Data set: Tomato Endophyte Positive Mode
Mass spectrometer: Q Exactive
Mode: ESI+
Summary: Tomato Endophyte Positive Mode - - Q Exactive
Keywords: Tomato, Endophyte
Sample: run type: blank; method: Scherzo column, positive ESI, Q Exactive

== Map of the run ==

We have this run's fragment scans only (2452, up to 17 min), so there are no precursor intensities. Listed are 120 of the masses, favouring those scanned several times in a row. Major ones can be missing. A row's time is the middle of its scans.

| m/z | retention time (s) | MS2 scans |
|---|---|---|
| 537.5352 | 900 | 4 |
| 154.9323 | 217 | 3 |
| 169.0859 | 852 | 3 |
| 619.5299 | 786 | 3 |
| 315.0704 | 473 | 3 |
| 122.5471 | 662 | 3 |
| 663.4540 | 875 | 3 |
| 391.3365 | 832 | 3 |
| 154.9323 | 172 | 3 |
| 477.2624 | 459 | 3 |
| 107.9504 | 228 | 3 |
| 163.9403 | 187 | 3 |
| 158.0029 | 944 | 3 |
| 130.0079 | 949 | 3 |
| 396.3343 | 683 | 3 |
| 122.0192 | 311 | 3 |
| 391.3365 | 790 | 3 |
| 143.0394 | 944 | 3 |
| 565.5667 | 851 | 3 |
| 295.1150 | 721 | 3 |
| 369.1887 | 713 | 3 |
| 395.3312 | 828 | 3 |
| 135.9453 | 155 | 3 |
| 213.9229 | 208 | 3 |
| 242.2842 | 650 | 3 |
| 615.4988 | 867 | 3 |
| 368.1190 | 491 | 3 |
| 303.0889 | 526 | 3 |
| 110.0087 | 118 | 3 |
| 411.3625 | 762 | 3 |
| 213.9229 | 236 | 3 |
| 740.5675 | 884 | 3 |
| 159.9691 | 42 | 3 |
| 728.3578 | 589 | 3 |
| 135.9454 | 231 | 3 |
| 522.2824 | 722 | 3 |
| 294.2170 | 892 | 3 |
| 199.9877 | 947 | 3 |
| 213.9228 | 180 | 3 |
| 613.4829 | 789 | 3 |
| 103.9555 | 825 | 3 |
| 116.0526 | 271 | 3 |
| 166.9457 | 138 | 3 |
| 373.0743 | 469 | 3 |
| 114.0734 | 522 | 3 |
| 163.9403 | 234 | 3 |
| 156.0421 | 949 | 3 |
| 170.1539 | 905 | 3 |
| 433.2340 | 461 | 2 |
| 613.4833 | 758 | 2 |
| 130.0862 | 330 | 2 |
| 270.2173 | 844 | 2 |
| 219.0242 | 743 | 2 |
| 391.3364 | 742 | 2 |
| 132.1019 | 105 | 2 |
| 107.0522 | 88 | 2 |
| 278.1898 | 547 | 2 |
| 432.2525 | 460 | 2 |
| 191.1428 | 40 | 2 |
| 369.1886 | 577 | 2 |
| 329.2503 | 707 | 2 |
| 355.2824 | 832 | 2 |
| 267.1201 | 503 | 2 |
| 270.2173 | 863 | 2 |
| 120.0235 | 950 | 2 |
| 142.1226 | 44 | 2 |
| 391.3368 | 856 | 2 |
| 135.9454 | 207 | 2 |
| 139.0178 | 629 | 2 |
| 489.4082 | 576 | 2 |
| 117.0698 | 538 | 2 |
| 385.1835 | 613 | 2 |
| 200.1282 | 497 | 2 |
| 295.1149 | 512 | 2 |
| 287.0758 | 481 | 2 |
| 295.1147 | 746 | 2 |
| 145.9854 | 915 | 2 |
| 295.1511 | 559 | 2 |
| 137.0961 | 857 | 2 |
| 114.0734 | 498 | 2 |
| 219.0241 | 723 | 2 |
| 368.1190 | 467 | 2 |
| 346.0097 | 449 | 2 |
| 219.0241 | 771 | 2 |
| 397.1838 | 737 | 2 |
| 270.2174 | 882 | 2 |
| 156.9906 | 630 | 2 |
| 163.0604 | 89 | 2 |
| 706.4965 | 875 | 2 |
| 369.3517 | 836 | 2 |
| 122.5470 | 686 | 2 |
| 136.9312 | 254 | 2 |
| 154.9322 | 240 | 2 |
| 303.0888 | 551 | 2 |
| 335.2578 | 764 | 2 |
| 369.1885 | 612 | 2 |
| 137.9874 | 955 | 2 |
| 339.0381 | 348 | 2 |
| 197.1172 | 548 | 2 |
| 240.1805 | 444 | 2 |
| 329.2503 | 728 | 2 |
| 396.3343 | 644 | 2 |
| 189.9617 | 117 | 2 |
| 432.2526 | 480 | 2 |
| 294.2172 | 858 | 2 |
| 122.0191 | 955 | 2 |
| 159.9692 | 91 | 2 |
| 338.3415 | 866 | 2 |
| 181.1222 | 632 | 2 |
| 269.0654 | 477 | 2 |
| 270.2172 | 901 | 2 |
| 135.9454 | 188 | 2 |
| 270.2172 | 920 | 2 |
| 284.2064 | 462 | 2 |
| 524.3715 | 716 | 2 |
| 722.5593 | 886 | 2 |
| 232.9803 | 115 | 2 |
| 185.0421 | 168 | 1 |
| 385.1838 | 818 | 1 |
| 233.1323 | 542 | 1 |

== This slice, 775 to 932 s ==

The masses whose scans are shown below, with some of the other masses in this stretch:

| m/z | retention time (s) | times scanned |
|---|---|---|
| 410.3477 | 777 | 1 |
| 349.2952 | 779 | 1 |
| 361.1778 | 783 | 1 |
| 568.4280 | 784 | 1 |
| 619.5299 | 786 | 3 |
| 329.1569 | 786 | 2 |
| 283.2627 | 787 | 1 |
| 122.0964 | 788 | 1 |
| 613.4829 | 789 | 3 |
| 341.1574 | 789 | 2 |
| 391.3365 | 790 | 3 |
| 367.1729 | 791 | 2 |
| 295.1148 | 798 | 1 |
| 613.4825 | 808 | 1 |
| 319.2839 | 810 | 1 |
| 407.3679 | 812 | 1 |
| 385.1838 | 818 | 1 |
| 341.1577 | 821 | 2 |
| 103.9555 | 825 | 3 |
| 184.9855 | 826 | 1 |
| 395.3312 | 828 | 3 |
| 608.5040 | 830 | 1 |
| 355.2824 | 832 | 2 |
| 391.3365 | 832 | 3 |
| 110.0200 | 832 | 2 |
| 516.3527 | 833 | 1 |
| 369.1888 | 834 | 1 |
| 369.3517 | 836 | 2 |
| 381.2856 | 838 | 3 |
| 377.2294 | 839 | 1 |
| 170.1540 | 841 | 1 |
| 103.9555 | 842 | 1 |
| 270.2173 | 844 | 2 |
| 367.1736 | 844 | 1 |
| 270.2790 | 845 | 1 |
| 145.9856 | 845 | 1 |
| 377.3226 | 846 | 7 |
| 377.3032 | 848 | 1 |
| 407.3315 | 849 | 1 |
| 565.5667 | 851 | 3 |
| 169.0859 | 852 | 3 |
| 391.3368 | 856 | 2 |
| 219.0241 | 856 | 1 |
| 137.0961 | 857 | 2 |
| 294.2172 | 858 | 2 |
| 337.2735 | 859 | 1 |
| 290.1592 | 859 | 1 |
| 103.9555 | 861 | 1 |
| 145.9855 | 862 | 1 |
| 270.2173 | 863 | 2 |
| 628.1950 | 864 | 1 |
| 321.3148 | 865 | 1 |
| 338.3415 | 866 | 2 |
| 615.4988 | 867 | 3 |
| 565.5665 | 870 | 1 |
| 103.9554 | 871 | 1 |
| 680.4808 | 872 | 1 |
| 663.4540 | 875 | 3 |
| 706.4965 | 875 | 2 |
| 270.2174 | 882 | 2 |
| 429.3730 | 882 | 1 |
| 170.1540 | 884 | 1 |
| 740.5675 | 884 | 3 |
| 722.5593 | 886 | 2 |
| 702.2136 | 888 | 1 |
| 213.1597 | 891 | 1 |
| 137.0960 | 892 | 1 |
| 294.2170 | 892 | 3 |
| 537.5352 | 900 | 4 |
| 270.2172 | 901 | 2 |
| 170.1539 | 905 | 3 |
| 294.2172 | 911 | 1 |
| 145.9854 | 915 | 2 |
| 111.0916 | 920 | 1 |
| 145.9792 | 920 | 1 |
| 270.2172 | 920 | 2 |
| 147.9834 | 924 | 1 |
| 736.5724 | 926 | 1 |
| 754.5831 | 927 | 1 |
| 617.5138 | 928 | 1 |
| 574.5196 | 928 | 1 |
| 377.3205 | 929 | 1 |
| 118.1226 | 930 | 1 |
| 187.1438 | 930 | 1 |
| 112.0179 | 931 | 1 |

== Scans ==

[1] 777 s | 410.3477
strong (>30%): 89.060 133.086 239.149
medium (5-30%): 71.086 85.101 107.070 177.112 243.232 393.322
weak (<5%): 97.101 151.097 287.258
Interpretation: Tentatively 2-[2-[2-[2-(2-undecoxyethoxy)ethoxy]ethoxy]ethoxy]ethanol, CCCCCCCCCCCOCCOCCOCCOCCOCCO or a related isomer (C21H44O6, [M+NH4]+). Class: Organooxygen compounds.
Assigned peaks: 393.322 C21H45O6+ loss of NH3 | 239.149 C10H23O6+ loss of C11H25N | 151.097 C6H15O4+ | 107.070 C4H11O3+ | 97.101 C7H13+ | 85.101 C6H13+ | 71.086 C5H11+

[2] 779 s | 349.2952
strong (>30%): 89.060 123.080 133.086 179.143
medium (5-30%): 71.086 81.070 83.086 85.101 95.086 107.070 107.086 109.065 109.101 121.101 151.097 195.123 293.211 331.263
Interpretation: Ion C19H41O5+, likely [M+H]+ of C19H40O5; structure open.
Possible structures for C19H40O5 [M+H]+ (probability): 2-[2-[2-(2-undecoxyethoxy)ethoxy]ethoxy]ethanol, CCCCCCCCCCCOCCOCCOCCOCCO: 47% | not listed: 53%
Assigned peaks: 195.123 C8H19O5+ loss of C11H22 | 179.143 C12H19O+ | 151.097 C6H15O4+ loss of C13H26O | 123.080 C8H11O+ | 121.101 C9H13+ | 109.101 C8H13+ | 109.065 C7H9O+ | 107.086 C8H11+ | 107.070 C4H11O3+ | 95.086 C7H11+ | 85.101 C6H13+ | 83.086 C6H11+ | 81.070 C6H9+ | 71.086 C5H11+

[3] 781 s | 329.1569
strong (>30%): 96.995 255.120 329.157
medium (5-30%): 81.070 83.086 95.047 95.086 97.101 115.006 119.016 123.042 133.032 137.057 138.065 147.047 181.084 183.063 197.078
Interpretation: Tentative composition C14H26NaO7+. This ion alone may not settle the call.
Assigned peaks: 329.157 precursor | 255.120 C11H20NaO5+ loss of C3H6O2 | 197.078 C8H14NaO4+ loss of C6H12O3 | 183.063 C7H12NaO4+ loss of C7H14O3 | 181.084 C8H14NaO3+ loss of C6H12O4 | 137.057 C6H10NaO2+ loss of C8H16O5 | 123.042 C5H8NaO2+ | 97.101 C7H13+ | 95.086 C7H11+ | 95.047 C4H8NaO+ | 83.086 C6H11+ | 81.070 C6H9+

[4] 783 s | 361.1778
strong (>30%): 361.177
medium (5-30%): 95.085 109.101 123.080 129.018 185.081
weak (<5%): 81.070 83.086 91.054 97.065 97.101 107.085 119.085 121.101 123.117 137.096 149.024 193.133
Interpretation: Tentative composition C19H30KO4+. This ion alone may not settle the call.
Assigned peaks: 361.177 precursor | 185.081 C9H13O4+ loss of C10H17K | 149.024 C8H5O3+ | 137.096 C9H13O+ | 129.018 C5H5O4+ | 123.117 C9H15+ | 123.080 C8H11O+ | 121.101 C9H13+ | 119.085 C9H11+ | 109.101 C8H13+ | 107.085 C8H11+ | 97.101 C7H13+ | 97.065 C6H9O+ | 95.085 C7H11+ | 91.054 C7H7+ | 83.086 C6H11+ | 81.070 C6H9+

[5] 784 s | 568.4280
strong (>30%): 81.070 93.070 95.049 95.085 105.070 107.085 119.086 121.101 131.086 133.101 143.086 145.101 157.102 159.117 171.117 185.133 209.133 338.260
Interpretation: Formula candidates: C36H59NO2P+, score 0.21. Fragments with one fitting formula: 171.117 C13H15+, 159.117 C12H15+, 157.102 C12H13+, 145.101 C11H13+, 143.086 C11H11+, 133.101 C10H13+, 131.086 C10H11+, 121.101 C9H13+, 119.086 C9H11+, 107.085 C8H11+, 105.070 C8H9+, 95.085 C7H11+, 95.049 C6H7O+, 93.070 C7H9+, 81.070 C6H9+.

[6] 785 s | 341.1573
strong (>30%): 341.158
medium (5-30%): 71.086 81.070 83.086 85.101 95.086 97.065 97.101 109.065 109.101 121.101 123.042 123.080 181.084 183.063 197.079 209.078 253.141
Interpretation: Ion C15H26NaO7+, likely [M+Na]+ of C15H26O7; structure open.
Assigned peaks: 341.158 precursor | 253.141 C12H22NaO4+ loss of C3H4O3 | 209.078 C9H14NaO4+ loss of C6H12O3 | 197.079 C8H14NaO4+ loss of C7H12O3 | 183.063 C7H12NaO4+ loss of C8H14O3 | 181.084 C8H14NaO3+ loss of C7H12O4 | 123.080 C8H11O+ | 123.042 C5H8NaO2+ | 121.101 C9H13+ | 109.101 C8H13+ | 109.065 C7H9O+ | 97.101 C7H13+ | 97.065 C6H9O+ | 95.086 C7H11+ | 85.101 C6H13+ | 83.086 C6H11+ | 81.070 C6H9+ | 71.086 C5H11+

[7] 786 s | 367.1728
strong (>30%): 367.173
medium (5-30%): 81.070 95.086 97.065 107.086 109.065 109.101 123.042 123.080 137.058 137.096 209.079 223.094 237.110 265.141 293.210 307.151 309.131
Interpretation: Ion C17H28NaO7+, likely [M+Na]+ of C17H28O7; structure open.
Assigned peaks: 367.173 precursor | 309.131 C14H22NaO6+ loss of C3H6O | 307.151 C15H24NaO5+ loss of C2H4O2 | 265.141 C13H22NaO4+ loss of C4H6O3 | 237.110 C11H18NaO4+ loss of C6H10O3 | 223.094 C10H16NaO4+ loss of C7H12O3 | 209.079 C9H14NaO4+ loss of C8H14O3 | 137.096 C9H13O+ | 137.058 C6H10NaO2+ | 123.080 C8H11O+ | 123.042 C5H8NaO2+ | 109.101 C8H13+ | 109.065 C7H9O+ | 107.086 C8H11+ | 97.065 C6H9O+ | 95.086 C7H11+ | 81.070 C6H9+

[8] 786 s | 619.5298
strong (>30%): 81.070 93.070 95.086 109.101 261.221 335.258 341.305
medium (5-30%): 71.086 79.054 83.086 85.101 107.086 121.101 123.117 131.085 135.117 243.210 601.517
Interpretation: Ion C39H71O5+, likely [M+H]+ of C39H70O5; structure open. Class: Glycerolipids.
Assigned peaks: 341.305 C21H41O3+ | 335.258 C21H35O3+ | 261.221 C18H29O+ | 243.210 C18H27+ | 135.117 C10H15+ | 131.085 C10H11+ | 123.117 C9H15+ | 121.101 C9H13+ | 109.101 C8H13+ | 107.086 C8H11+ | 95.086 C7H11+ | 93.070 C7H9+ | 85.101 C6H13+ | 83.086 C6H11+ | 81.070 C6H9+ | 79.054 C6H7+ | 71.086 C5H11+

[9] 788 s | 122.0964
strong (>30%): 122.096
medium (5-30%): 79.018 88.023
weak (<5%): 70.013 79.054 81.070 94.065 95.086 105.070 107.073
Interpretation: Tentative composition C8H12N+. The call may need more than this one scan.

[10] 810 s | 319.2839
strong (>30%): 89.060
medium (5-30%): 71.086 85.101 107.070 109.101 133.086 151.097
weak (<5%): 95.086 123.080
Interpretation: Level 2: Triethylene Glycol Monododecyl Ether | C18H38O4 | [M+H]+ | CCCCCCCCCCCCOCCOCCOCCO The spectrum does not place double bonds or branches.
Assigned peaks: 151.097 C6H15O4+ loss of C12H24 | 107.070 C4H11O3+ | 85.101 C6H13+ | 71.086 C5H11+

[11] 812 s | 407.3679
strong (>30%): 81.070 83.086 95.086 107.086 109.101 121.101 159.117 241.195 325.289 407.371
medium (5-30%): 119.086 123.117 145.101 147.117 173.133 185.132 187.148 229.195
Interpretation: Formula candidates: C30H47+, score 0.78. If C30H47+: assigned ions: 325.289 C24H37+, 241.195 C18H25+, 229.195 C17H25+, 187.148 C14H19+, 185.132 C14H17+, 173.133 C13H17+, 159.117 C12H15+, 147.117 C11H15+, 145.101 C11H13+, 123.117 C9H15+, 121.101 C9H13+, 119.086 C9H11+, 109.101 C8H13+, 107.086 C8H11+, 95.086 C7H11+, 83.086 C6H11+, 81.070 C6H9+.

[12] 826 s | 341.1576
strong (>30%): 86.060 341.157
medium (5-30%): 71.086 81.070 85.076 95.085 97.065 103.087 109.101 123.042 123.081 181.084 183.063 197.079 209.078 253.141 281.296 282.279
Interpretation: Tentative composition C15H26NaO7+. This scan alone may not settle the call.
Assigned peaks: 341.157 precursor | 253.141 C12H22NaO4+ loss of C3H4O3 | 209.078 C9H14NaO4+ loss of C6H12O3 | 197.079 C8H14NaO4+ loss of C7H12O3 | 183.063 C7H12NaO4+ loss of C8H14O3 | 181.084 C8H14NaO3+ loss of C7H12O4 | 123.081 C8H11O+ | 123.042 C5H8NaO2+ | 109.101 C8H13+ | 97.065 C6H9O+ | 95.085 C7H11+ | 81.070 C6H9+ | 71.086 C5H11+

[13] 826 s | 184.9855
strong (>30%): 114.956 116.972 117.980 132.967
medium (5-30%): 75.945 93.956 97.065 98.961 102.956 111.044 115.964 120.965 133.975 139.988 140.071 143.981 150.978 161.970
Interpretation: Reads as inorganic or metal-containing ion.

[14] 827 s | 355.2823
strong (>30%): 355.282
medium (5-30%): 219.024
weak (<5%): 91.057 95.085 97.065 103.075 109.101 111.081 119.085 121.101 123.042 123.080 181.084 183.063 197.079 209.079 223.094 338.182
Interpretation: Composition C19H40NaO4+; not identified further. This ion alone may not settle the call.

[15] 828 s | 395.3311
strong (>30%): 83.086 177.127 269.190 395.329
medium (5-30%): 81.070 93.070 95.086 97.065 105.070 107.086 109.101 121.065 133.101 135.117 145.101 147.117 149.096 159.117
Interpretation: Tentative composition C28H43O+.
Assigned peaks: 395.329 precursor | 269.190 C19H25O+ loss of C9H18 | 177.127 C12H17O+ | 159.117 C12H15+ | 149.096 C10H13O+ | 147.117 C11H15+ | 145.101 C11H13+ | 135.117 C10H15+ | 133.101 C10H13+ | 121.065 C8H9O+ | 109.101 C8H13+ | 107.086 C8H11+ | 105.070 C8H9+ | 97.065 C6H9O+ | 95.086 C7H11+ | 93.070 C7H9+ | 83.086 C6H11+ | 81.070 C6H9+

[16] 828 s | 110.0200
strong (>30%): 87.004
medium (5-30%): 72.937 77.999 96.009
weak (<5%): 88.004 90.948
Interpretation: Reads as inorganic or metal-containing ion.

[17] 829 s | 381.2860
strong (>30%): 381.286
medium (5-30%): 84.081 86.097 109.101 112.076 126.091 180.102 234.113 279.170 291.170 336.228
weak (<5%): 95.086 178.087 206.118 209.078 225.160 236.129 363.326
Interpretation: Tentative composition C20H37N4O3+. This scan alone may not settle the call.
Possible structures for C20H36N4O3 [M+H]+ (probability): CCCCN1C(=O)C(CC(=O)NCCCN(C)C)CC(C(=O)N(C)C)=C1C: 25% | not listed: 75%
Assigned peaks: 381.286 precursor | 336.228 C18H30N3O3+ loss of C2H7N | 279.170 C15H23N2O3+ loss of C5H14N2 | 236.129 C13H18NO3+ loss of C7H19N3 | 225.160 C12H21N2O2+ loss of C8H16N2O | 206.118 C12H16NO2+ loss of C8H21N3O | 180.102 C10H14NO2+ | 178.087 C10H12NO2+ | 126.091 C7H12NO+ | 112.076 C6H10NO+ | 109.101 C8H13+ | 95.086 C7H11+ | 86.097 C5H12N+ | 84.081 C5H10N+

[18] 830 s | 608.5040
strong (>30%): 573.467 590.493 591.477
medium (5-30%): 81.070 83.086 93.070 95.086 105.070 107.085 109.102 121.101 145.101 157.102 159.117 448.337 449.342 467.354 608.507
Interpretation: Composition C40H66NO3+; not identified further.
Assigned peaks: 608.507 precursor | 591.477 C40H63O3+ loss of NH3 | 590.493 C40H64NO2+ loss of H2O | 573.467 C40H61O2+ loss of H2O + NH3 | 449.342 C31H45O2+ loss of C9H21NO | 159.117 C12H15+ | 157.102 C12H13+ | 145.101 C11H13+ | 121.101 C9H13+ | 109.102 C8H13+ | 107.085 C8H11+ | 105.070 C8H9+ | 95.086 C7H11+ | 93.070 C7H9+ | 83.086 C6H11+ | 81.070 C6H9+

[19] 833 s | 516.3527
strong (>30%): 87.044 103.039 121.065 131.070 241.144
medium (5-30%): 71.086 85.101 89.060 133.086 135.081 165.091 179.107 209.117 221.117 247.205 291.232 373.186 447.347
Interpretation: Tentatively CCCCCCCCCc1ccc(OCCOCCOCCOCCOCCOCC(=O)O)cc1 or a related isomer (C27H46O8, [M+NH4]+).
Possible structures for C27H46O8 [M+NH4]+ (probability): CCCCCCCCCc1ccc(OCCOCCOCCOCCOCCOCC(=O)O)cc1: 42% | CCC(C)CCC(CC)c1ccc(OCCOCCOCCOCCOCCOCC(=O)O)cc1: 8% | not listed: 50%
Assigned peaks: 373.186 C18H29O8+ loss of C9H21N | 291.232 C19H31O2+ | 247.205 C17H27O+ | 241.144 C13H21O4+ | 221.117 C13H17O3+ | 209.117 C12H17O3+ | 179.107 C11H15O2+ | 165.091 C10H13O2+ | 135.081 C9H11O+ | 131.070 C6H11O3+ | 121.065 C8H9O+ | 103.039 C4H7O3+ | 87.044 C4H7O2+ | 85.101 C6H13+ | 71.086 C5H11+

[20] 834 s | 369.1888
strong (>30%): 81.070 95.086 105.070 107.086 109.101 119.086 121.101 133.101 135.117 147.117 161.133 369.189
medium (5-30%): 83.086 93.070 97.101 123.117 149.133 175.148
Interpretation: Tentative composition C17H30NaO7+. This scan alone may not settle the call.
Assigned peaks: 369.189 precursor | 175.148 C13H19+ | 161.133 C12H17+ | 149.133 C11H17+ | 147.117 C11H15+ | 135.117 C10H15+ | 133.101 C10H13+ | 123.117 C9H15+ | 121.101 C9H13+ | 119.086 C9H11+ | 109.101 C8H13+ | 107.086 C8H11+ | 105.070 C8H9+ | 97.101 C7H13+ | 95.086 C7H11+ | 93.070 C7H9+ | 83.086 C6H11+ | 81.070 C6H9+

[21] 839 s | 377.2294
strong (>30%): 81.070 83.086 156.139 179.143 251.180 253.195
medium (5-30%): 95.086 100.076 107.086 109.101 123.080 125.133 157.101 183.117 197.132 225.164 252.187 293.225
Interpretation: Fragments with one fitting formula: 157.101 C12H13+, 156.139 C9H18NO+, 125.133 C9H17+, 123.080 C8H11O+, 109.101 C8H13+, 107.086 C8H11+, 100.076 C5H10NO+, 95.086 C7H11+, 83.086 C6H11+, 81.070 C6H9+.

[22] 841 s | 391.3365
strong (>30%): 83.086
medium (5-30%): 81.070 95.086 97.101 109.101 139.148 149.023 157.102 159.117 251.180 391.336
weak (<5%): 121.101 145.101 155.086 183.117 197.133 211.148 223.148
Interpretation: Tentative composition C29H43+.
Assigned peaks: 391.336 precursor | 251.180 C19H23+ loss of C10H20 | 223.148 C17H19+ loss of C12H24 | 211.148 C16H19+ loss of C13H24 | 197.133 C15H17+ loss of C14H26 | 183.117 C14H15+ | 159.117 C12H15+ | 157.102 C12H13+ | 139.148 C10H19+ | 121.101 C9H13+ | 109.101 C8H13+ | 97.101 C7H13+ | 95.086 C7H11+ | 83.086 C6H11+ | 81.070 C6H9+

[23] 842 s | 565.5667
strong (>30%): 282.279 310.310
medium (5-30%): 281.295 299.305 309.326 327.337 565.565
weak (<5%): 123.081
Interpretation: Likely N-[2-(hexadecanoylamino)ethyl]octadecanamide, CCCCCCCCCCCCCCCCCC(=O)NCCNC(=O)CCCCCCCCCCCCCCC or a close isomer (C36H72N2O2, [M+H]+). Class: Fatty Acyls.
Assigned peaks: 565.565 precursor | 327.337 C20H43N2O+ | 310.310 C20H40NO+ | 309.326 C20H41N2+ | 299.305 C18H39N2O+ | 282.279 C18H36NO+ | 281.295 C18H37N2+

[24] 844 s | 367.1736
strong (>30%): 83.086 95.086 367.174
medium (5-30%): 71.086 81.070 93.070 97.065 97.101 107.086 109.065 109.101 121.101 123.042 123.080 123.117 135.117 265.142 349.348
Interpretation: Tentative composition C17H28NaO7+. The call may need more than this one scan.
Assigned peaks: 367.174 precursor | 265.142 C13H22NaO4+ loss of C4H6O3 | 135.117 C10H15+ | 123.117 C9H15+ | 123.080 C8H11O+ | 123.042 C5H8NaO2+ | 121.101 C9H13+ | 109.101 C8H13+ | 109.065 C7H9O+ | 107.086 C8H11+ | 97.101 C7H13+ | 97.065 C6H9O+ | 95.086 C7H11+ | 93.070 C7H9+ | 83.086 C6H11+ | 81.070 C6H9+ | 71.086 C5H11+

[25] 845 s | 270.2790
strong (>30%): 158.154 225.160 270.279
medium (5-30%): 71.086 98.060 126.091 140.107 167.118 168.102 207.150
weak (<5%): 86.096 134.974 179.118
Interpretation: Fragments with one fitting formula: 158.154 C9H20NO+, 71.086 C5H11+.

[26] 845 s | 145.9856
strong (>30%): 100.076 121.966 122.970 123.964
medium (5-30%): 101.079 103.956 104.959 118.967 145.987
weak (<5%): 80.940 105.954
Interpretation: Reads as inorganic or metal-containing ion.

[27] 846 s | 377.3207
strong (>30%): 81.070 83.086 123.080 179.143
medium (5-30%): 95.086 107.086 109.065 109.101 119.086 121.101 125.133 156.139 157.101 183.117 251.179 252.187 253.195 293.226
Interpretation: Composition C28H41+; not identified further. This scan alone may not settle the call.
Possible structures (probability): CC(C)C(C)C=CC(C)C1CCC2C3=CC=C4C=CCCC4(C)C3=CCC21C as [M+H]+: 8% | 1alpha-hydroxyvitamin D2, C=C1C(=CC=C2CCCC3(C)C2CCC3C(C)C=CC(C)C(C)C)CC(O)CC1O as [M+H-2H2O]+: 3% | not listed: 89%
Assigned peaks: 293.226 C22H29+ loss of C6H12 | 253.195 C19H25+ loss of C9H16 | 252.187 C19H24+• | 251.179 C19H23+ loss of C9H18 | 183.117 C14H15+ loss of C14H26 | 157.101 C12H13+ | 125.133 C9H17+ | 121.101 C9H13+ | 119.086 C9H11+ | 109.101 C8H13+ | 107.086 C8H11+ | 95.086 C7H11+ | 83.086 C6H11+ | 81.070 C6H9+

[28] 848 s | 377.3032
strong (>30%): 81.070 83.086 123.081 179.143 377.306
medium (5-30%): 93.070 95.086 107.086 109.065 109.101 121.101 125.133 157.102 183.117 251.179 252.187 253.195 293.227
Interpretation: Tentative composition C24H41O3+.
Assigned peaks: 377.306 precursor | 293.227 C22H29+ | 183.117 C14H15+ | 179.143 C12H19O+ loss of C12H22O2 | 157.102 C12H13+ | 125.133 C9H17+ | 123.081 C8H11O+ | 121.101 C9H13+ | 109.101 C8H13+ | 109.065 C7H9O+ | 107.086 C8H11+ | 95.086 C7H11+ | 93.070 C7H9+ | 83.086 C6H11+ | 81.070 C6H9+

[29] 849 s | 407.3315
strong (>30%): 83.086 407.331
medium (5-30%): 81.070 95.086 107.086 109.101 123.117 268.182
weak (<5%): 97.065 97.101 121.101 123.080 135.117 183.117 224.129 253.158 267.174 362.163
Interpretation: Formula candidates: C29H43O+, score 0.76. If C29H43O+: assigned product ions: 267.174 C19H23O+, 253.158 C18H21O+, 183.117 C14H15+, 135.117 C10H15+, 123.117 C9H15+, 123.080 C8H11O+, 121.101 C9H13+, 109.101 C8H13+, 107.086 C8H11+, 97.101 C7H13+, 97.065 C6H9O+, 95.086 C7H11+, 83.086 C6H11+, 81.070 C6H9+.

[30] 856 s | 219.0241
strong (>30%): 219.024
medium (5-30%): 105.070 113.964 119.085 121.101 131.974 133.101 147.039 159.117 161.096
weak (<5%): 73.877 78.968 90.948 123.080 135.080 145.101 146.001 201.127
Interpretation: Unknown.

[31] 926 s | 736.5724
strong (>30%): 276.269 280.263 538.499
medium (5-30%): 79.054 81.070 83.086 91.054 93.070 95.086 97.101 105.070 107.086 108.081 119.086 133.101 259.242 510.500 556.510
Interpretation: Ion C43H78NO8+, likely [M+H]+ of C43H77NO8; structure open.
Assigned peaks: 556.510 C37H66NO2+ loss of C6H12O6 | 538.499 C37H64NO+ loss of C6H14O7 | 280.263 C18H34NO+ | 276.269 C19H34N+ | 259.242 C19H31+ | 133.101 C10H13+ | 119.086 C9H11+ | 108.081 C7H10N+ | 107.086 C8H11+ | 105.070 C8H9+ | 97.101 C7H13+ | 95.086 C7H11+ | 93.070 C7H9+ | 91.054 C7H7+ | 83.086 C6H11+ | 81.070 C6H9+ | 79.054 C6H7+

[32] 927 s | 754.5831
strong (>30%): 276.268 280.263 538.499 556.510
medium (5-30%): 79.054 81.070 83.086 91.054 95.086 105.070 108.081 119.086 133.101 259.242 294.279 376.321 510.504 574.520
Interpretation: Ion C43H80NO9+, likely [M+H]+ of C43H79NO9; structure open.
Assigned peaks: 574.520 C37H68NO3+ loss of C6H12O6 | 556.510 C37H66NO2+ loss of C6H14O7 | 510.504 C36H64N+ | 376.321 C24H42NO2+ | 294.279 C19H36NO+ | 280.263 C18H34NO+ | 276.268 C19H34N+ | 259.242 C19H31+ | 133.101 C10H13+ | 119.086 C9H11+ | 108.081 C7H10N+ | 105.070 C8H9+ | 95.086 C7H11+ | 91.054 C7H7+ | 83.086 C6H11+ | 81.070 C6H9+ | 79.054 C6H7+

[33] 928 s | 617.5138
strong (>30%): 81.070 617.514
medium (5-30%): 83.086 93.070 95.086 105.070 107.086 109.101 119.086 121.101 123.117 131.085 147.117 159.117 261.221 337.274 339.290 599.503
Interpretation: Tentative composition C39H69O5+.
Assigned peaks: 617.514 precursor | 599.503 C39H67O4+ loss of H2O | 339.290 C21H39O3+ | 337.274 C21H37O3+ | 261.221 C18H29O+ | 159.117 C12H15+ | 147.117 C11H15+ | 131.085 C10H11+ | 123.117 C9H15+ | 121.101 C9H13+ | 119.086 C9H11+ | 109.101 C8H13+ | 107.086 C8H11+ | 105.070 C8H9+ | 95.086 C7H11+ | 93.070 C7H9+ | 83.086 C6H11+ | 81.070 C6H9+

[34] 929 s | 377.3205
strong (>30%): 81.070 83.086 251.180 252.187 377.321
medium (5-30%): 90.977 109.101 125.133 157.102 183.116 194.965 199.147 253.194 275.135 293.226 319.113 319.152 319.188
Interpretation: Tentative composition C28H41+. This ion alone may not settle the call.
Assigned peaks: 377.321 precursor | 293.226 C22H29+ loss of C6H12 | 252.187 C19H24+• | 251.180 C19H23+ loss of C9H18 | 199.147 C15H19+ loss of C13H22 | 183.116 C14H15+ loss of C14H26 | 157.102 C12H13+ | 125.133 C9H17+ | 109.101 C8H13+ | 83.086 C6H11+ | 81.070 C6H9+

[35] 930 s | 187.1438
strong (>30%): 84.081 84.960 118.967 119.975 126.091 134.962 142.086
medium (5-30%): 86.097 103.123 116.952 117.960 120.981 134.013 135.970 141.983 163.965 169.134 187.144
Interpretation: Composition C9H19N2O2+; not identified further. This scan alone may not settle the call. Some main peaks are unassigned, so the spectrum may be mixed.

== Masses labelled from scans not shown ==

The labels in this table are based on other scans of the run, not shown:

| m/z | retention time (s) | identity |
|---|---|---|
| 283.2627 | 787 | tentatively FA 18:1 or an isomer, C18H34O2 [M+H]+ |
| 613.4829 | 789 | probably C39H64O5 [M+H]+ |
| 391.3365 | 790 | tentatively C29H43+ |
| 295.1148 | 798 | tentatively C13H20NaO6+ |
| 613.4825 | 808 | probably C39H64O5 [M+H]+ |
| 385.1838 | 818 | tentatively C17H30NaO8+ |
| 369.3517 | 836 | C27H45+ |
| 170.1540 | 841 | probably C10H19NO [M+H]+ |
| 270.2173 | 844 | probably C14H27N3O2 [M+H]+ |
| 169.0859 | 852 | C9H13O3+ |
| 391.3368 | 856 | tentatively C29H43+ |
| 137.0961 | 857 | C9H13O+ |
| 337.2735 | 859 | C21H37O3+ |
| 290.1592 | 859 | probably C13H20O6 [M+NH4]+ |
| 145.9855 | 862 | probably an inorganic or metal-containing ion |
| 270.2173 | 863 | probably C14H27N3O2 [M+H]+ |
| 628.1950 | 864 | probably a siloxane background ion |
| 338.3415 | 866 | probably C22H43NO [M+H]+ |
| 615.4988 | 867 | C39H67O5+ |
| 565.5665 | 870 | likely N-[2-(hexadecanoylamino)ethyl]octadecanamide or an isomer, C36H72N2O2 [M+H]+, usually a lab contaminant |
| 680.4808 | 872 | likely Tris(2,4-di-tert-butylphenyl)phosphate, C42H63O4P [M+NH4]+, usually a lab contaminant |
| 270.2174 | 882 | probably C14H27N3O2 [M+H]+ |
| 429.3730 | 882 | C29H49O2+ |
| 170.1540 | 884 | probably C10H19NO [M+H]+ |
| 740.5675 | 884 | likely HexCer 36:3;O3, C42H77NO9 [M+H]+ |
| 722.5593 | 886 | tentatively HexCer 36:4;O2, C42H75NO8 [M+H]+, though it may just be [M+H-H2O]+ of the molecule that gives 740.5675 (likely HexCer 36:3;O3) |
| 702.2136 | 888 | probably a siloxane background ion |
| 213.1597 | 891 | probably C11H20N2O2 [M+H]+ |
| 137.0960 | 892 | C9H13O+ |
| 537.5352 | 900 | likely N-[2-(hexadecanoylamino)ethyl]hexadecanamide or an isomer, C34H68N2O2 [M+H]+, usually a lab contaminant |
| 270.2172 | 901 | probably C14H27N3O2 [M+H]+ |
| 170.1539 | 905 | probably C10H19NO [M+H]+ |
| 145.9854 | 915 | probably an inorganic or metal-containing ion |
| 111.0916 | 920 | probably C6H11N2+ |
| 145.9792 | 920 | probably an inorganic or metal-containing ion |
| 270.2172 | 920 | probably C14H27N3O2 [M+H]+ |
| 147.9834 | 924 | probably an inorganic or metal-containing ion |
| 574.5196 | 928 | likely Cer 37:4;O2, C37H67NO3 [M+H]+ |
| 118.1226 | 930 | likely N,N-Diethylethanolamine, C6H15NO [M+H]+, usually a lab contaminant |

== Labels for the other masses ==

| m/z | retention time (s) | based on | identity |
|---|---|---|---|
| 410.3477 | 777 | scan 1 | tentatively 2-[2-[2-[2-(2-undecoxyethoxy)ethoxy]ethoxy]ethoxy]ethanol or an isomer, C21H44O6 [M+NH4]+, usually a lab contaminant |
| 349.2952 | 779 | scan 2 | probably C19H40O5 [M+H]+ |
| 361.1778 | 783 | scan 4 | tentatively C19H30KO4+ |
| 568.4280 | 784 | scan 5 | no label |
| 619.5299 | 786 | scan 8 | probably C39H70O5 [M+H]+ |
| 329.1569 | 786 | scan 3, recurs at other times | tentatively C14H26NaO7+ (perhaps background, or a peak's tail) |
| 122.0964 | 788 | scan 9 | tentatively C8H12N+ |
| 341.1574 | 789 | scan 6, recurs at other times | probably C15H26O7 [M+Na]+ (perhaps background, or a peak's tail) |
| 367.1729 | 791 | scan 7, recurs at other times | probably C17H28O7 [M+Na]+ (perhaps background, or a peak's tail) |
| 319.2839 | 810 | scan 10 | putatively Triethylene Glycol Monododecyl Ether or an isomer, C18H38O4 [M+H]+, usually a lab contaminant |
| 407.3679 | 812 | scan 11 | no label |
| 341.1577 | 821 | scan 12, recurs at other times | tentatively C15H26NaO7+ (perhaps background, or a peak's tail) |
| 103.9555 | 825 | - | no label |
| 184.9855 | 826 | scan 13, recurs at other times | probably an inorganic or metal-containing ion (perhaps background, or a peak's tail) |
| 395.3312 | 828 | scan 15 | tentatively C28H43O+ |
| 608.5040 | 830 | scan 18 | C40H66NO3+ |
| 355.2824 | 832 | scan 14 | probably C19H40NaO4+ |
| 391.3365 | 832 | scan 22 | tentatively C29H43+ |
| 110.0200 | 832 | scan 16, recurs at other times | probably an inorganic or metal-containing ion (perhaps background, or a peak's tail) |
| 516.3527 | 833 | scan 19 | tentatively CCCCCCCCCc1ccc(OCCOCCOCCOCCOCCOCC(=O)O)cc1 or an isomer, C27H46O8 [M+NH4]+, usually a lab contaminant |
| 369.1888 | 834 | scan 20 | tentatively C17H30NaO7+ |
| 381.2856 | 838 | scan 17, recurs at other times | tentatively C20H37N4O3+ (perhaps background, or a peak's tail) |
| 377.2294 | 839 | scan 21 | no label |
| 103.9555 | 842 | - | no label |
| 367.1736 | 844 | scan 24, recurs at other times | tentatively C17H28NaO7+ (perhaps background, or a peak's tail) |
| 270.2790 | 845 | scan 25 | no label |
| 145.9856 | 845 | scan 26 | probably an inorganic or metal-containing ion |
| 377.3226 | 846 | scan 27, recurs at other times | probably C28H41+ (perhaps background, or a peak's tail) |
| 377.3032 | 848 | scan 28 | tentatively C24H41O3+ |
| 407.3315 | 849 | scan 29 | no label |
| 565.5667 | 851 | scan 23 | likely N-[2-(hexadecanoylamino)ethyl]octadecanamide or an isomer, C36H72N2O2 [M+H]+, usually a lab contaminant |
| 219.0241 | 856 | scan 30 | no label |
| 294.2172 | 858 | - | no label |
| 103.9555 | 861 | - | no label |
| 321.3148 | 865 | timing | probably [M+H-NH3]+ of the molecule that gives 338.3415 (C22H43NO) |
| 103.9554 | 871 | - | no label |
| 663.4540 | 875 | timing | probably [M+H]+ of the molecule that gives 680.4808 (likely Tris(2,4-di-tert-butylphenyl)phosphate), usually a lab contaminant |
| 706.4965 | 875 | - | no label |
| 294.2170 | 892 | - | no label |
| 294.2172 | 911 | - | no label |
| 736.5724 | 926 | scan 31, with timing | probably [M+H-H2O]+ of the molecule that gives 754.5831 (C43H79NO9) |
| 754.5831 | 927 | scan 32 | probably C43H79NO9 [M+H]+ |
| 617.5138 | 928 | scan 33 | tentatively C39H69O5+ |
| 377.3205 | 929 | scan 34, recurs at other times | tentatively C28H41+ (perhaps background, or a peak's tail) |
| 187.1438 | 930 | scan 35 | probably C9H19N2O2+ (the spectrum may be mixed) |
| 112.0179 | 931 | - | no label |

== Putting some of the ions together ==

- At 866 s, 2 masses probably come from one molecule, C22H43NO: 338.3415 [M+H]+ and 321.3148 [M+H-NH3]+.
- At 872 s, 2 masses probably come from one molecule, likely Tris(2,4-di-tert-butylphenyl)phosphate (C42H63O4P), usually a lab contaminant: 680.4808 [M+NH4]+ and 663.4540 [M+H]+.
- At 927 s, 2 masses probably come from one molecule, C43H79NO9: 754.5831 [M+H]+ and 736.5724 [M+H-H2O]+.